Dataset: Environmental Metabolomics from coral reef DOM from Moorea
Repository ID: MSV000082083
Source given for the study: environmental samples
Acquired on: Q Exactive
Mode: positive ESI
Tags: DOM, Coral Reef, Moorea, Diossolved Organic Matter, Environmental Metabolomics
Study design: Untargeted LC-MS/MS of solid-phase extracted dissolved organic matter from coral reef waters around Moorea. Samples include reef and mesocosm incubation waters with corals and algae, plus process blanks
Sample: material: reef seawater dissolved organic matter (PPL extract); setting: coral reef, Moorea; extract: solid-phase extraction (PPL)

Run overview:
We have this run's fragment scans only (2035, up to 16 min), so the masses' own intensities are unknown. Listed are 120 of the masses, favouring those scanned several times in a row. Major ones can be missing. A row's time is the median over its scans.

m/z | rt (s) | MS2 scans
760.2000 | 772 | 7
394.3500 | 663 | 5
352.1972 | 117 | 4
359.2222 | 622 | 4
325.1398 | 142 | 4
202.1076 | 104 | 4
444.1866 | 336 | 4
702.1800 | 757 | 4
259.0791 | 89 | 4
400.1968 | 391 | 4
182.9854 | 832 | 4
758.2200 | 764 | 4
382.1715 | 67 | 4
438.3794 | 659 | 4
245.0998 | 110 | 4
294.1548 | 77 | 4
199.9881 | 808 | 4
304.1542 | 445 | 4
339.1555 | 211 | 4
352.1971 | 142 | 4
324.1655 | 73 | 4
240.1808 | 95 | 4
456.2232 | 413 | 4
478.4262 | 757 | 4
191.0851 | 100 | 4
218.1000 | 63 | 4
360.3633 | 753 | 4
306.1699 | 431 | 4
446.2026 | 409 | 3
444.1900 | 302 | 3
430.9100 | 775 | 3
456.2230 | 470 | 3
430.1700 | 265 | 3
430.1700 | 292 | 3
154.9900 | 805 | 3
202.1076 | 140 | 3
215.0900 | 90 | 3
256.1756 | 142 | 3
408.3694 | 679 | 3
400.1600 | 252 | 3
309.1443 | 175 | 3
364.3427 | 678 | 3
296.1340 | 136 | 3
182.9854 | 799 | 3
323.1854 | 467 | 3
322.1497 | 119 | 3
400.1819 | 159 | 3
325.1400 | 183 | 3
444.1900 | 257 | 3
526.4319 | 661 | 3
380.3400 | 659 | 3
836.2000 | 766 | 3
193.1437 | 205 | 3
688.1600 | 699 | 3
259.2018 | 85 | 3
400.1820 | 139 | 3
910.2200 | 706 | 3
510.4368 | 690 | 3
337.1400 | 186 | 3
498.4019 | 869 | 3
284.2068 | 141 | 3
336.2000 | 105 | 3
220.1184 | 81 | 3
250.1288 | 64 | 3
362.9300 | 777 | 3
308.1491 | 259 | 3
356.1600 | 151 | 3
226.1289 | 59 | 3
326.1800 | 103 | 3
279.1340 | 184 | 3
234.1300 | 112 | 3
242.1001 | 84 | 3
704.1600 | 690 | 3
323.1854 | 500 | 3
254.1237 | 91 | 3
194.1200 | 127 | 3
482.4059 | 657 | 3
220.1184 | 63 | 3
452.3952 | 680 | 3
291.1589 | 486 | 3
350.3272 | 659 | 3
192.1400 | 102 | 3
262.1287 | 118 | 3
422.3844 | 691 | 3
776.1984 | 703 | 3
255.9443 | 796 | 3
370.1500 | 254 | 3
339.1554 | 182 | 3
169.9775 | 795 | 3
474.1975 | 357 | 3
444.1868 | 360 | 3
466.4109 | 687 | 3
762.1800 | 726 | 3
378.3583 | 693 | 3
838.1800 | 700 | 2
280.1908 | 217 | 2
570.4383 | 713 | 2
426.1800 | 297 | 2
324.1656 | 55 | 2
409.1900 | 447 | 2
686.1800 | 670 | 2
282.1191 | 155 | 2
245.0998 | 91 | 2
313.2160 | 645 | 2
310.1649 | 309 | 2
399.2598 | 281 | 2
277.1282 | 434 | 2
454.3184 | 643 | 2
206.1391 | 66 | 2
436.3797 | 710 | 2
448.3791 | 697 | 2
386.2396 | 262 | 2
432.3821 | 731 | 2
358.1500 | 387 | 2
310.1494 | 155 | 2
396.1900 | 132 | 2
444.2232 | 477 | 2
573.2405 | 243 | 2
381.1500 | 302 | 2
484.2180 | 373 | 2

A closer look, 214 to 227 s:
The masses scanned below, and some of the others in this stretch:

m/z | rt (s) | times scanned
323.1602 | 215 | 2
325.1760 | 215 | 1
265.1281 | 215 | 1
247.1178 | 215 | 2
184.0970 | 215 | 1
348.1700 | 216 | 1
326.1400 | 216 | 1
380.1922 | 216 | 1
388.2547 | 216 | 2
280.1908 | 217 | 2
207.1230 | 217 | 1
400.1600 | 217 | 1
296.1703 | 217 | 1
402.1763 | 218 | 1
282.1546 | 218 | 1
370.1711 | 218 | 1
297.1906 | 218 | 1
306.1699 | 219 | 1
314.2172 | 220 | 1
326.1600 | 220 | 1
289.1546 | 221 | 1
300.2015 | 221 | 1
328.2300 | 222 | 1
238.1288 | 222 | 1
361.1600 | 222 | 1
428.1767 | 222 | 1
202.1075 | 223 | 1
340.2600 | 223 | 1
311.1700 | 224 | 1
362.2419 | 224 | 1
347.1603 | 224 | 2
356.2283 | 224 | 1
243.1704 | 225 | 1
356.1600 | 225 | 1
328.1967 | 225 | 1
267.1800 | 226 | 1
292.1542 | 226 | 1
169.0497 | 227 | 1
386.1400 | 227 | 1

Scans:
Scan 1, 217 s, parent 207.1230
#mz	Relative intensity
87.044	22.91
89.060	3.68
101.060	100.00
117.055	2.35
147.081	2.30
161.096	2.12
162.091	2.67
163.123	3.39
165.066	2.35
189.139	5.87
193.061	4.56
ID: Likely formula C9H18O5 ([M+H]+, ion C9H19O5+). (p = 0.82).
Assigned peaks: m/z 87.044 C4H7O2+; m/z 101.060 C5H9O2+

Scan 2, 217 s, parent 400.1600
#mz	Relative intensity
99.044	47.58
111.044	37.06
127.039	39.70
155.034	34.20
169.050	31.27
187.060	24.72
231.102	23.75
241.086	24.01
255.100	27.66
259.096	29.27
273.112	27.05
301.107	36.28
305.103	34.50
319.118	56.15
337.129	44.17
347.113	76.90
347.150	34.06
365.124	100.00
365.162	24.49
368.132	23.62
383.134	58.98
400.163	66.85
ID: Ion formula probably C18H26NO9+. This scan alone may not settle the call. (p = 0.68).
Assigned peaks: m/z 99.044 C5H7O2+; m/z 111.044 C6H7O2+; m/z 127.039 C6H7O3+; m/z 155.034 C7H7O4+; m/z 169.050 C8H9O4+; m/z 187.060 C8H11O5+; m/z 231.102 C14H15O3+; m/z 241.086 C15H13O3+; m/z 259.096 C15H15O4+; m/z 273.112 C16H17O4+; m/z 301.107 C17H17O5+; m/z 305.103 C16H17O6+; m/z 319.118 C17H19O6+; m/z 337.129 C17H21O7+; m/z 347.113 C18H19O7+; m/z 365.124 C18H21O8+; m/z 383.134 C18H23O9+; m/z 400.163 precursor

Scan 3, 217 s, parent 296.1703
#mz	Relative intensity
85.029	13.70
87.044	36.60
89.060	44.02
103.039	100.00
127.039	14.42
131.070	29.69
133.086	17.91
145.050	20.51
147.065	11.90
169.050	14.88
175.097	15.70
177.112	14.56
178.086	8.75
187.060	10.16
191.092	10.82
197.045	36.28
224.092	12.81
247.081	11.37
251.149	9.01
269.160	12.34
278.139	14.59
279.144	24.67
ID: Ion formula probably C12H26NO7+. (p = 0.52).
Assigned peaks: m/z 85.029 C4H5O2+; m/z 87.044 C4H7O2+; m/z 89.060 C4H9O2+; m/z 103.039 C4H7O3+; m/z 127.039 C6H7O3+; m/z 131.070 C6H11O3+; m/z 133.086 C6H13O3+; m/z 145.050 C6H9O4+; m/z 147.065 C6H11O4+; m/z 175.097 C8H15O4+; m/z 177.112 C8H17O4+; m/z 178.086 C10H12NO2+; m/z 191.092 C8H15O5+; m/z 251.149 C11H23O6+; m/z 269.160 C11H25O7+; m/z 279.144 C12H23O7+
Possible structures for C12H22O7 [M+NH4]+ (probability): 1,4,7,10,13,16-hexaoxacyclooctadecan-2-one, O=C1COCCOCCOCCOCCOCCO1 0.10; something else 0.90

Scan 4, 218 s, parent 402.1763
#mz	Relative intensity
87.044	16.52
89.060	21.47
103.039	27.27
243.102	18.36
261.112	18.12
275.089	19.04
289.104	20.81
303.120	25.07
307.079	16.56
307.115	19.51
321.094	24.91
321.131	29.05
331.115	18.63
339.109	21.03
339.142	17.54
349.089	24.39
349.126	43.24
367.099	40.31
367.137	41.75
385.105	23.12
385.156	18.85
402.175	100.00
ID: The ion is C18H28NO9+. This scan alone may not settle the call.

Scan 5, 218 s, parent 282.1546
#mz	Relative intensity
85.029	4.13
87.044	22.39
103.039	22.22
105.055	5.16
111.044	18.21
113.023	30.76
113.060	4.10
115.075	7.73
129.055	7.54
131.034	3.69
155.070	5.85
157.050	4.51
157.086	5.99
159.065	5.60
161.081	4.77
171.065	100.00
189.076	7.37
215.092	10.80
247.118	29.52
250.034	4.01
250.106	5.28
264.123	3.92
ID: Likely formula C11H20O7 ([M+NH4]+, ion C11H24NO7+). (p = 0.85).
Assigned peaks: m/z 85.029 C4H5O2+; m/z 87.044 C4H7O2+; m/z 103.039 C4H7O3+; m/z 105.055 C4H9O3+; m/z 111.044 C6H7O2+; m/z 113.023 C5H5O3+; m/z 113.060 C6H9O2+; m/z 115.075 C6H11O2+; m/z 129.055 C6H9O3+; m/z 155.070 C8H11O3+; m/z 157.086 C8H13O3+; m/z 161.081 C7H13O4+; m/z 171.065 C8H11O4+; m/z 189.076 C8H13O5+; m/z 215.092 C10H15O5+; m/z 247.118 C11H19O6+

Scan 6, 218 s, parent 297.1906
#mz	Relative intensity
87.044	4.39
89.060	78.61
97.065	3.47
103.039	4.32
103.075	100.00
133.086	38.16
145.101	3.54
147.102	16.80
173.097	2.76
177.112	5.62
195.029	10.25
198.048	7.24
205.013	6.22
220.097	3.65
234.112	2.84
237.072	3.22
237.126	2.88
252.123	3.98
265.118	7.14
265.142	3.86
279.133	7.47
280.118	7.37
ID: Likely formula C13H28O7 ([M+H]+, ion C13H29O7+). (p = 0.98).
Assigned peaks: m/z 87.044 C4H7O2+; m/z 89.060 C4H9O2+; m/z 103.039 C4H7O3+; m/z 103.075 C5H11O2+; m/z 133.086 C6H13O3+; m/z 147.102 C7H15O3+; m/z 177.112 C8H17O4+
Possible structures for C13H28O7 [M+H]+ (probability): hexaethylene glycol monomethyl ether, COCCOCCOCCOCCOCCOCCO 0.46; something else 0.54

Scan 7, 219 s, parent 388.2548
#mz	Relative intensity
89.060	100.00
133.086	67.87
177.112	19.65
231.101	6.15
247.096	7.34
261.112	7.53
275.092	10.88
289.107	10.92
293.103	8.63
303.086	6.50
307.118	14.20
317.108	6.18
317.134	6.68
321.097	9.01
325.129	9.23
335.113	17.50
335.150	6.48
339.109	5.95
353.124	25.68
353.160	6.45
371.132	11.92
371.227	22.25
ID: Tentatively Octaethylene glycol, OCCOCCOCCOCCOCCOCCOCCOCCO (C16H34O9, [M+NH4]+). (p = 0.59). Class: Organooxygen compounds.
Assigned peaks: m/z 89.060 C4H9O2+; m/z 133.086 C6H13O3+; m/z 177.112 C8H17O4+; m/z 371.227 C16H35O9+
Possible structures for C16H34O9 [M+NH4]+ (probability): Octaethylene glycol, OCCOCCOCCOCCOCCOCCOCCOCCO 0.59; something else 0.41

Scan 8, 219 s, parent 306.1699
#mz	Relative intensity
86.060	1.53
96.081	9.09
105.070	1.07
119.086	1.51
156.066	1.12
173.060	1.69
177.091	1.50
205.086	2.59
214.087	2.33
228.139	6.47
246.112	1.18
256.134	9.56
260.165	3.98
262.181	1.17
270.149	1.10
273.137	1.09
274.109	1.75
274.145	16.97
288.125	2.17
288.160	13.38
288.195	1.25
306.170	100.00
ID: Likely formula C17H23NO4 ([M+H]+, ion C17H24NO4+). (p = 0.88).
Assigned peaks: m/z 86.060 C4H8NO+; m/z 96.081 C6H10N+; m/z 105.070 C8H9+; m/z 119.086 C9H11+; m/z 156.066 C7H10NO3+; m/z 173.060 C11H9O2+; m/z 177.091 C11H13O2+; m/z 205.086 C12H13O3+; m/z 228.139 C15H18NO+; m/z 256.134 C16H18NO2+; m/z 260.165 C16H22NO2+; m/z 262.181 C16H24NO2+; m/z 270.149 C17H20NO2+; m/z 274.145 C16H20NO3+; m/z 288.160 C17H22NO3+; m/z 306.170 precursor

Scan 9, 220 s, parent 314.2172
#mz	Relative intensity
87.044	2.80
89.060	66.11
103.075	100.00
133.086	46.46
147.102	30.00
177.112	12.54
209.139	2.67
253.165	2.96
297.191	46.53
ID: Elutes with scan 6, and the two masses fit one molecule, C13H28O7, as [M+H]+ there and [M+NH4]+ here. [M+NH4]+ of C13H28O7, probably hexaethylene glycol monomethyl ether, COCCOCCOCCOCCOCCOCCO. (p = 0.80). Class: Organooxygen compounds.
Assigned peaks: m/z 89.060 C4H9O2+; m/z 103.075 C5H11O2+ (piece *CCOCCOC); m/z 133.086 C6H13O3+; m/z 147.102 C7H15O3+ (piece *CCOCCOCCOC); m/z 297.191 C13H29O7+
Possible structures for C13H28O7 [M+NH4]+ (probability): hexaethylene glycol monomethyl ether, COCCOCCOCCOCCOCCOCCO 0.80; something else 0.20

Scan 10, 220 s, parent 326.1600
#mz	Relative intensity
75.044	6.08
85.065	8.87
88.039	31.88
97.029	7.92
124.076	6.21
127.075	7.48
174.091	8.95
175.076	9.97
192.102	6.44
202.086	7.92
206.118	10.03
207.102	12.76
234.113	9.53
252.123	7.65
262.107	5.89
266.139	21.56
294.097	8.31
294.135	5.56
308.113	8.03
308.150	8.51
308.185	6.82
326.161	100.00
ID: The ion is C16H24NO6+. (p = 0.99).
Assigned peaks: m/z 75.044 C3H7O2+; m/z 85.065 C5H9O+; m/z 88.039 C3H6NO2+; m/z 97.029 C5H5O2+; m/z 124.076 C7H10NO+; m/z 127.075 C7H11O2+; m/z 174.091 C11H12NO+; m/z 175.076 C11H11O2+; m/z 192.102 C11H14NO2+; m/z 206.118 C12H16NO2+; m/z 207.102 C12H15O3+; m/z 234.113 C13H16NO3+; m/z 252.123 C13H18NO4+; m/z 262.107 C14H16NO4+; m/z 266.139 C14H20NO4+; m/z 308.150 C16H22NO5+; m/z 326.161 precursor

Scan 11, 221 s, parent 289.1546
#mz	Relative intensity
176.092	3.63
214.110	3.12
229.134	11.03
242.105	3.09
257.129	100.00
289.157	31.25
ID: Tentatively COC(=O)c1ccc(C)cc1C1=NC(C)(C(C)C)C(=O)N1 (C16H20N2O3, [M+H]+). (p = 0.62).
Assigned peaks: m/z 229.134 C14H17N2O+; m/z 257.129 C15H17N2O2+; m/z 289.157 precursor
Possible structures for C16H20N2O3 [M+H]+ (probability): COC(=O)c1ccc(C)cc1C1=NC(C)(C(C)C)C(=O)N1 0.62; Imazamethabenz methyl (meta), COC(=O)c1cc(C)ccc1C1=NC(C)(C(C)C)C(=O)N1 0.16; Rollipyrrole, C=CC1=C(C)C(=O)NC1(C=C1NC(=O)C(CC)=C1C)OC 0.06; CCC1=C(C)C(=O)NC1=Cc1[nH]c(C)c(C(=O)OC)c1C 0.04; something else 0.12

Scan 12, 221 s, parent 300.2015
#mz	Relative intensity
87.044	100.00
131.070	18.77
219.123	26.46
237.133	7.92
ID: Tentatively Hexaethylene glycol, OCCOCCOCCOCCOCCOCCO (C12H26O7, [M+NH4]+). (p = 0.61).
Assigned peaks: m/z 87.044 C4H7O2+; m/z 131.070 C6H11O3+; m/z 219.123 C10H19O5+; m/z 237.133 C10H21O6+
Possible structures for C12H26O7 [M+NH4]+ (probability): Hexaethylene glycol, OCCOCCOCCOCCOCCOCCO 0.61; something else 0.39

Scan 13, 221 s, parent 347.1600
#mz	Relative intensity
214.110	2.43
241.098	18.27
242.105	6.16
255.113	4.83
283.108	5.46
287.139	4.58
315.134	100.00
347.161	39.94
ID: Tentatively COc1cc(-c2nc3c(n2O)C(=O)CC(C)(C)C3)cc(OC)c1OC or a related isomer (C18H22N2O5, [M+H]+). (p = 0.52).
Assigned peaks: m/z 241.098 C14H13N2O2+; m/z 255.113 C15H15N2O2+; m/z 283.108 C16H15N2O3+; m/z 287.139 C16H19N2O3+; m/z 315.134 C17H19N2O4+; m/z 347.161 precursor

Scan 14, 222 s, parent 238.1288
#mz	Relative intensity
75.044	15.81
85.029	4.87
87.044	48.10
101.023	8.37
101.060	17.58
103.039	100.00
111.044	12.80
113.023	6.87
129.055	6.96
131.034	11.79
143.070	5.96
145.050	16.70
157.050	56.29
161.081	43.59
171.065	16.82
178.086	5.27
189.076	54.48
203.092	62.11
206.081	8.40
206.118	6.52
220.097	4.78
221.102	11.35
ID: Likely formula C9H16O6 ([M+NH4]+, ion C9H20NO6+). (p = 0.99).
Assigned peaks: m/z 75.044 C3H7O2+; m/z 85.029 C4H5O2+; m/z 87.044 C4H7O2+; m/z 101.023 C4H5O3+; m/z 101.060 C5H9O2+; m/z 103.039 C4H7O3+; m/z 111.044 C6H7O2+; m/z 113.023 C5H5O3+; m/z 129.055 C6H9O3+; m/z 143.070 C7H11O3+; m/z 145.050 C6H9O4+; m/z 157.050 C7H9O4+; m/z 161.081 C7H13O4+; m/z 171.065 C8H11O4+; m/z 189.076 C8H13O5+; m/z 203.092 C9H15O5+; m/z 221.102 C9H17O6+

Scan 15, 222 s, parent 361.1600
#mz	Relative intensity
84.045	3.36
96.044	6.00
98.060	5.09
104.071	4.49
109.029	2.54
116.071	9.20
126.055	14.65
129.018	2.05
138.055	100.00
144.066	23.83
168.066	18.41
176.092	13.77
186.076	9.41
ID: Ion formula probably C15H25N2O8+. (p = 0.62).
Assigned peaks: m/z 96.044 C5H6NO+; m/z 98.060 C5H8NO+; m/z 104.071 C4H10NO2+; m/z 116.071 C5H10NO2+; m/z 126.055 C6H8NO2+; m/z 138.055 C7H8NO2+; m/z 144.066 C6H10NO3+; m/z 168.066 C8H10NO3+; m/z 176.092 C7H14NO4+; m/z 186.076 C8H12NO4+
Possible structures (probability): COC(=O)C(C)NC(=O)C(C)OC1C(O)C2COC(O2)C1NC(C)=O as [M+H]+ (in silico) 0.09; COC(=O)C(C)NC(=O)C(C)OC1C(O)C(CO)OC(O)C1NC(C)=O as [M+H-H2O]+ (in silico) 0.04; something else 0.87

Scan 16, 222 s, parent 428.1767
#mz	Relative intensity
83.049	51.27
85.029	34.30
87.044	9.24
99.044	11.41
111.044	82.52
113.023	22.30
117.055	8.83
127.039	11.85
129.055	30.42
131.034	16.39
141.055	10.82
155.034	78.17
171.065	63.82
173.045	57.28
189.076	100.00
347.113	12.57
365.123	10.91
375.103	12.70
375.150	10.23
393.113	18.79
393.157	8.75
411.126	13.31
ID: Likely formula C16H26O12 ([M+NH4]+, ion C16H30NO12+). (p = 0.98). Class: Organooxygen compounds.
Assigned peaks: m/z 83.049 C5H7O+; m/z 85.029 C4H5O2+; m/z 87.044 C4H7O2+; m/z 99.044 C5H7O2+; m/z 111.044 C6H7O2+; m/z 113.023 C5H5O3+; m/z 117.055 C5H9O3+; m/z 127.039 C6H7O3+; m/z 129.055 C6H9O3+; m/z 131.034 C5H7O4+; m/z 141.055 C7H9O3+; m/z 155.034 C7H7O4+; m/z 171.065 C8H11O4+; m/z 173.045 C7H9O5+; m/z 189.076 C8H13O5+; m/z 375.150 C13H27O12+

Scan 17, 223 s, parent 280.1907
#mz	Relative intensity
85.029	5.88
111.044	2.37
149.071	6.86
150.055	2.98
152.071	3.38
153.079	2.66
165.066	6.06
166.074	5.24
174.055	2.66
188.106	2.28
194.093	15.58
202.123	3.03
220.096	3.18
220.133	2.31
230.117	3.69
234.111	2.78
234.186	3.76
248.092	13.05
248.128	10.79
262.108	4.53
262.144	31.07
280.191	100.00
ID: The ion is C16H26NO3+. This scan alone may not settle the call.

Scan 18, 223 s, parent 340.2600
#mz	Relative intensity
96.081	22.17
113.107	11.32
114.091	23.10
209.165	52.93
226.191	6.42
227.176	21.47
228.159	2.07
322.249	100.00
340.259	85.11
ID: [M+H]+ of C18H33N3O3, probably O=C1CCCCCNC(=O)CCCCCNC(=O)CCCCCN1. (p = 0.75). Class: Lactams.
Assigned peaks: m/z 96.081 C6H10N+; m/z 113.107 C6H13N2+; m/z 114.091 C6H12NO+; m/z 209.165 C12H21N2O+; m/z 226.191 C12H24N3O+; m/z 227.176 C12H23N2O2+; m/z 322.249 C18H32N3O2+; m/z 340.259 precursor
Possible structures for C18H33N3O3 [M+H]+ (probability): O=C1CCCCCNC(=O)CCCCCNC(=O)CCCCCN1 0.75; something else 0.25

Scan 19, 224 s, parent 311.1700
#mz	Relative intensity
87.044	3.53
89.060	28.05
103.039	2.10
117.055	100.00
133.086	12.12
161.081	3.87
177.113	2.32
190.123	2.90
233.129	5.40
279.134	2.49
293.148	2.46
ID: The ion is C13H27O8+. (p = 1.00). Class: Carboxylic acids and derivatives.
Assigned peaks: m/z 89.060 C4H9O2+; m/z 117.055 C5H9O3+; m/z 133.086 C6H13O3+

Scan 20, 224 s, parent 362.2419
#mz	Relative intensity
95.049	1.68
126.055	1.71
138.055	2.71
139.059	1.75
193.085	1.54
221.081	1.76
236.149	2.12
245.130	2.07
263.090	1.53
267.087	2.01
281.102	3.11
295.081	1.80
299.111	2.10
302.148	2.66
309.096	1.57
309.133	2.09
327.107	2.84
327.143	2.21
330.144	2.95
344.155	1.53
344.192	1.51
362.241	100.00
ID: Comes out with scan 18, and the two masses fit one molecule, C18H33N3O3, as [M+H]+ there and [M+Na]+ here. The ion is then C18H33N3NaO3+.

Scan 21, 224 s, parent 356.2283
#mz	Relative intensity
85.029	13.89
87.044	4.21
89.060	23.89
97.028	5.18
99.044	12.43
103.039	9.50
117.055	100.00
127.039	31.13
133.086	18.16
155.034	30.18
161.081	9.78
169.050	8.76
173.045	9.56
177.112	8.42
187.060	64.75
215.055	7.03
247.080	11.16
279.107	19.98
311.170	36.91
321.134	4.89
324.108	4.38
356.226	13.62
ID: Likely formula C15H30O8 ([M+NH4]+, ion C15H34NO8+). (p = 0.93).
Assigned peaks: m/z 85.029 C4H5O2+; m/z 87.044 C4H7O2+; m/z 89.060 C4H9O2+; m/z 97.028 C5H5O2+; m/z 99.044 C5H7O2+; m/z 103.039 C4H7O3+; m/z 117.055 C5H9O3+; m/z 127.039 C6H7O3+; m/z 133.086 C6H13O3+; m/z 155.034 C7H7O4+; m/z 161.081 C7H13O4+; m/z 169.050 C8H9O4+; m/z 173.045 C7H9O5+; m/z 177.112 C8H17O4+; m/z 187.060 C8H11O5+; m/z 311.170 C13H27O8+; m/z 356.226 precursor

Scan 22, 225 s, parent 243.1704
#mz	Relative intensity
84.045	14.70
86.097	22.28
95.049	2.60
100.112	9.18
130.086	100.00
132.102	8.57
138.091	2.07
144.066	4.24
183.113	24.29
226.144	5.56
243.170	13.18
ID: Likely formula C12H22N2O3 ([M+H]+, ion C12H23N2O3+). (p = 0.75). Class: Carboxylic acids and derivatives.
Assigned peaks: m/z 84.045 C4H6NO+; m/z 86.097 C5H12N+; m/z 100.112 C6H14N+; m/z 130.086 C6H12NO2+; m/z 132.102 C6H14NO2+; m/z 144.066 C6H10NO3+; m/z 183.113 C9H15N2O2+; m/z 226.144 C12H20NO3+; m/z 243.170 precursor

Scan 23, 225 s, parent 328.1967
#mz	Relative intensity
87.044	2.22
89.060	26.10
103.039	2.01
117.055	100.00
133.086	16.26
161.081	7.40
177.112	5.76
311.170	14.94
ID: [M+NH4]+ of C13H26O8, probably COC(=O)COCCOCCOCCOCCOCCO. (p = 0.73). Class: Carboxylic acids and derivatives.
Assigned peaks: m/z 89.060 C4H9O2+ (piece *CCOCCO); m/z 117.055 C5H9O3+; m/z 133.086 C6H13O3+ (piece *CCOCCOCCO); m/z 161.081 C7H13O4+; m/z 177.112 C8H17O4+ (piece *CCOCCOCCOCCO); m/z 311.170 C13H27O8+
Possible structures for C13H26O8 [M+NH4]+ (probability): COC(=O)COCCOCCOCCOCCOCCO 0.73; something else 0.27

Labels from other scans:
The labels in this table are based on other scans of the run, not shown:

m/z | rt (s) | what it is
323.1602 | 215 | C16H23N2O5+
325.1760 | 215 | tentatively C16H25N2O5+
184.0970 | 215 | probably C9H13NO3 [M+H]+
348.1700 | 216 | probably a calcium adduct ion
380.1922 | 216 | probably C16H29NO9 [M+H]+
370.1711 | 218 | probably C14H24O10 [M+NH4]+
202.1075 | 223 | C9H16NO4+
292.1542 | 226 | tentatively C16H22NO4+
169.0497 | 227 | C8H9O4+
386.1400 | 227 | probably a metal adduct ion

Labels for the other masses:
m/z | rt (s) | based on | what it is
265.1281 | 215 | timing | probably [M+H]+ of the molecule that gives 282.1546 (C11H20O7)
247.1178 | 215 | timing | probably [M+H-H2O]+ of the molecule that gives 282.1546 (C11H20O7)
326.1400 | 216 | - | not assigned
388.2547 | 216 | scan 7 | tentatively Octaethylene glycol, C16H34O9 [M+NH4]+, usually a lab contaminant
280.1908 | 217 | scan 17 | probably C16H26NO3+
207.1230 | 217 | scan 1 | probably C9H18O5 [M+H]+
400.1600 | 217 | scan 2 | tentatively C18H26NO9+
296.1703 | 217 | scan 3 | tentatively C12H26NO7+
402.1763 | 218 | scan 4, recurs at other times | probably C18H28NO9+ (perhaps background, or a peak's tail)
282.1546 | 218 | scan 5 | probably C11H20O7 [M+NH4]+
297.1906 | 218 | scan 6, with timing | probably [M+H]+ of the molecule that gives 314.2172 (likely hexaethylene glycol monomethyl ether), usually a lab contaminant
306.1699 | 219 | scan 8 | probably C17H23NO4 [M+H]+
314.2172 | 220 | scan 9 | likely hexaethylene glycol monomethyl ether, C13H28O7 [M+NH4]+, usually a lab contaminant
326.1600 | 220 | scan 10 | C16H24NO6+
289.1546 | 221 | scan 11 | tentatively COC(=O)c1ccc(C)cc1C1=NC(C)(C(C)C)C(=O)N1, C16H20N2O3 [M+H]+
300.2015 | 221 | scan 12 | tentatively Hexaethylene glycol, C12H26O7 [M+NH4]+, usually a lab contaminant
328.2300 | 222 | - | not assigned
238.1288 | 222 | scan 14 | probably C9H16O6 [M+NH4]+
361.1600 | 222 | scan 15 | tentatively C15H25N2O8+
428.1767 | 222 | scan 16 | probably C16H26O12 [M+NH4]+
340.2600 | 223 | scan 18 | likely O=C1CCCCCNC(=O)CCCCCNC(=O)CCCCCN1, C18H33N3O3 [M+H]+, usually a lab contaminant
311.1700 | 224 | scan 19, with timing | probably [M+H]+ of the molecule that gives 328.1967 (likely COC(=O)COCCOCCOCCOCCOCCO), usually a lab contaminant
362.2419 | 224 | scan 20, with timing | probably [M+Na]+ of the molecule that gives 340.2600 (likely O=C1CCCCCNC(=O)CCCCCNC(=O)CCCCCN1), usually a lab contaminant
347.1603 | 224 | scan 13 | tentatively COc1cc(-c2nc3c(n2O)C(=O)CC(C)(C)C3)cc(OC)c1OC or an isomer, C18H22N2O5 [M+H]+
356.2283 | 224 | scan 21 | probably C15H30O8 [M+NH4]+
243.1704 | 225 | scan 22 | probably C12H22N2O3 [M+H]+
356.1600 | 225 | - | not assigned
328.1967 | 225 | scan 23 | likely COC(=O)COCCOCCOCCOCCOCCO, C13H26O8 [M+NH4]+, usually a lab contaminant
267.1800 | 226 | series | likely an ethoxylated polymer, in a series 44.026 Da apart in neutral mass

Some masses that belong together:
- At 218 s, 3 masses probably come from one molecule, C11H20O7: 282.1546 [M+NH4]+, 265.1281 [M+H]+ and 247.1178 [M+H-H2O]+.
- At 220 s, 2 masses probably come from one molecule, likely hexaethylene glycol monomethyl ether (C13H28O7), usually a lab contaminant: 314.2172 [M+NH4]+ and 297.1906 [M+H]+.
- At 223 s, 2 masses probably come from one molecule, likely O=C1CCCCCNC(=O)CCCCCNC(=O)CCCCCN1 (C18H33N3O3), usually a lab contaminant: 340.2600 [M+H]+ and 362.2419 [M+Na]+.
- At 225 s, 2 masses probably come from one molecule, likely COC(=O)COCCOCCOCCOCCOCCO (C13H26O8), usually a lab contaminant: 328.1967 [M+NH4]+ and 311.1700 [M+H]+.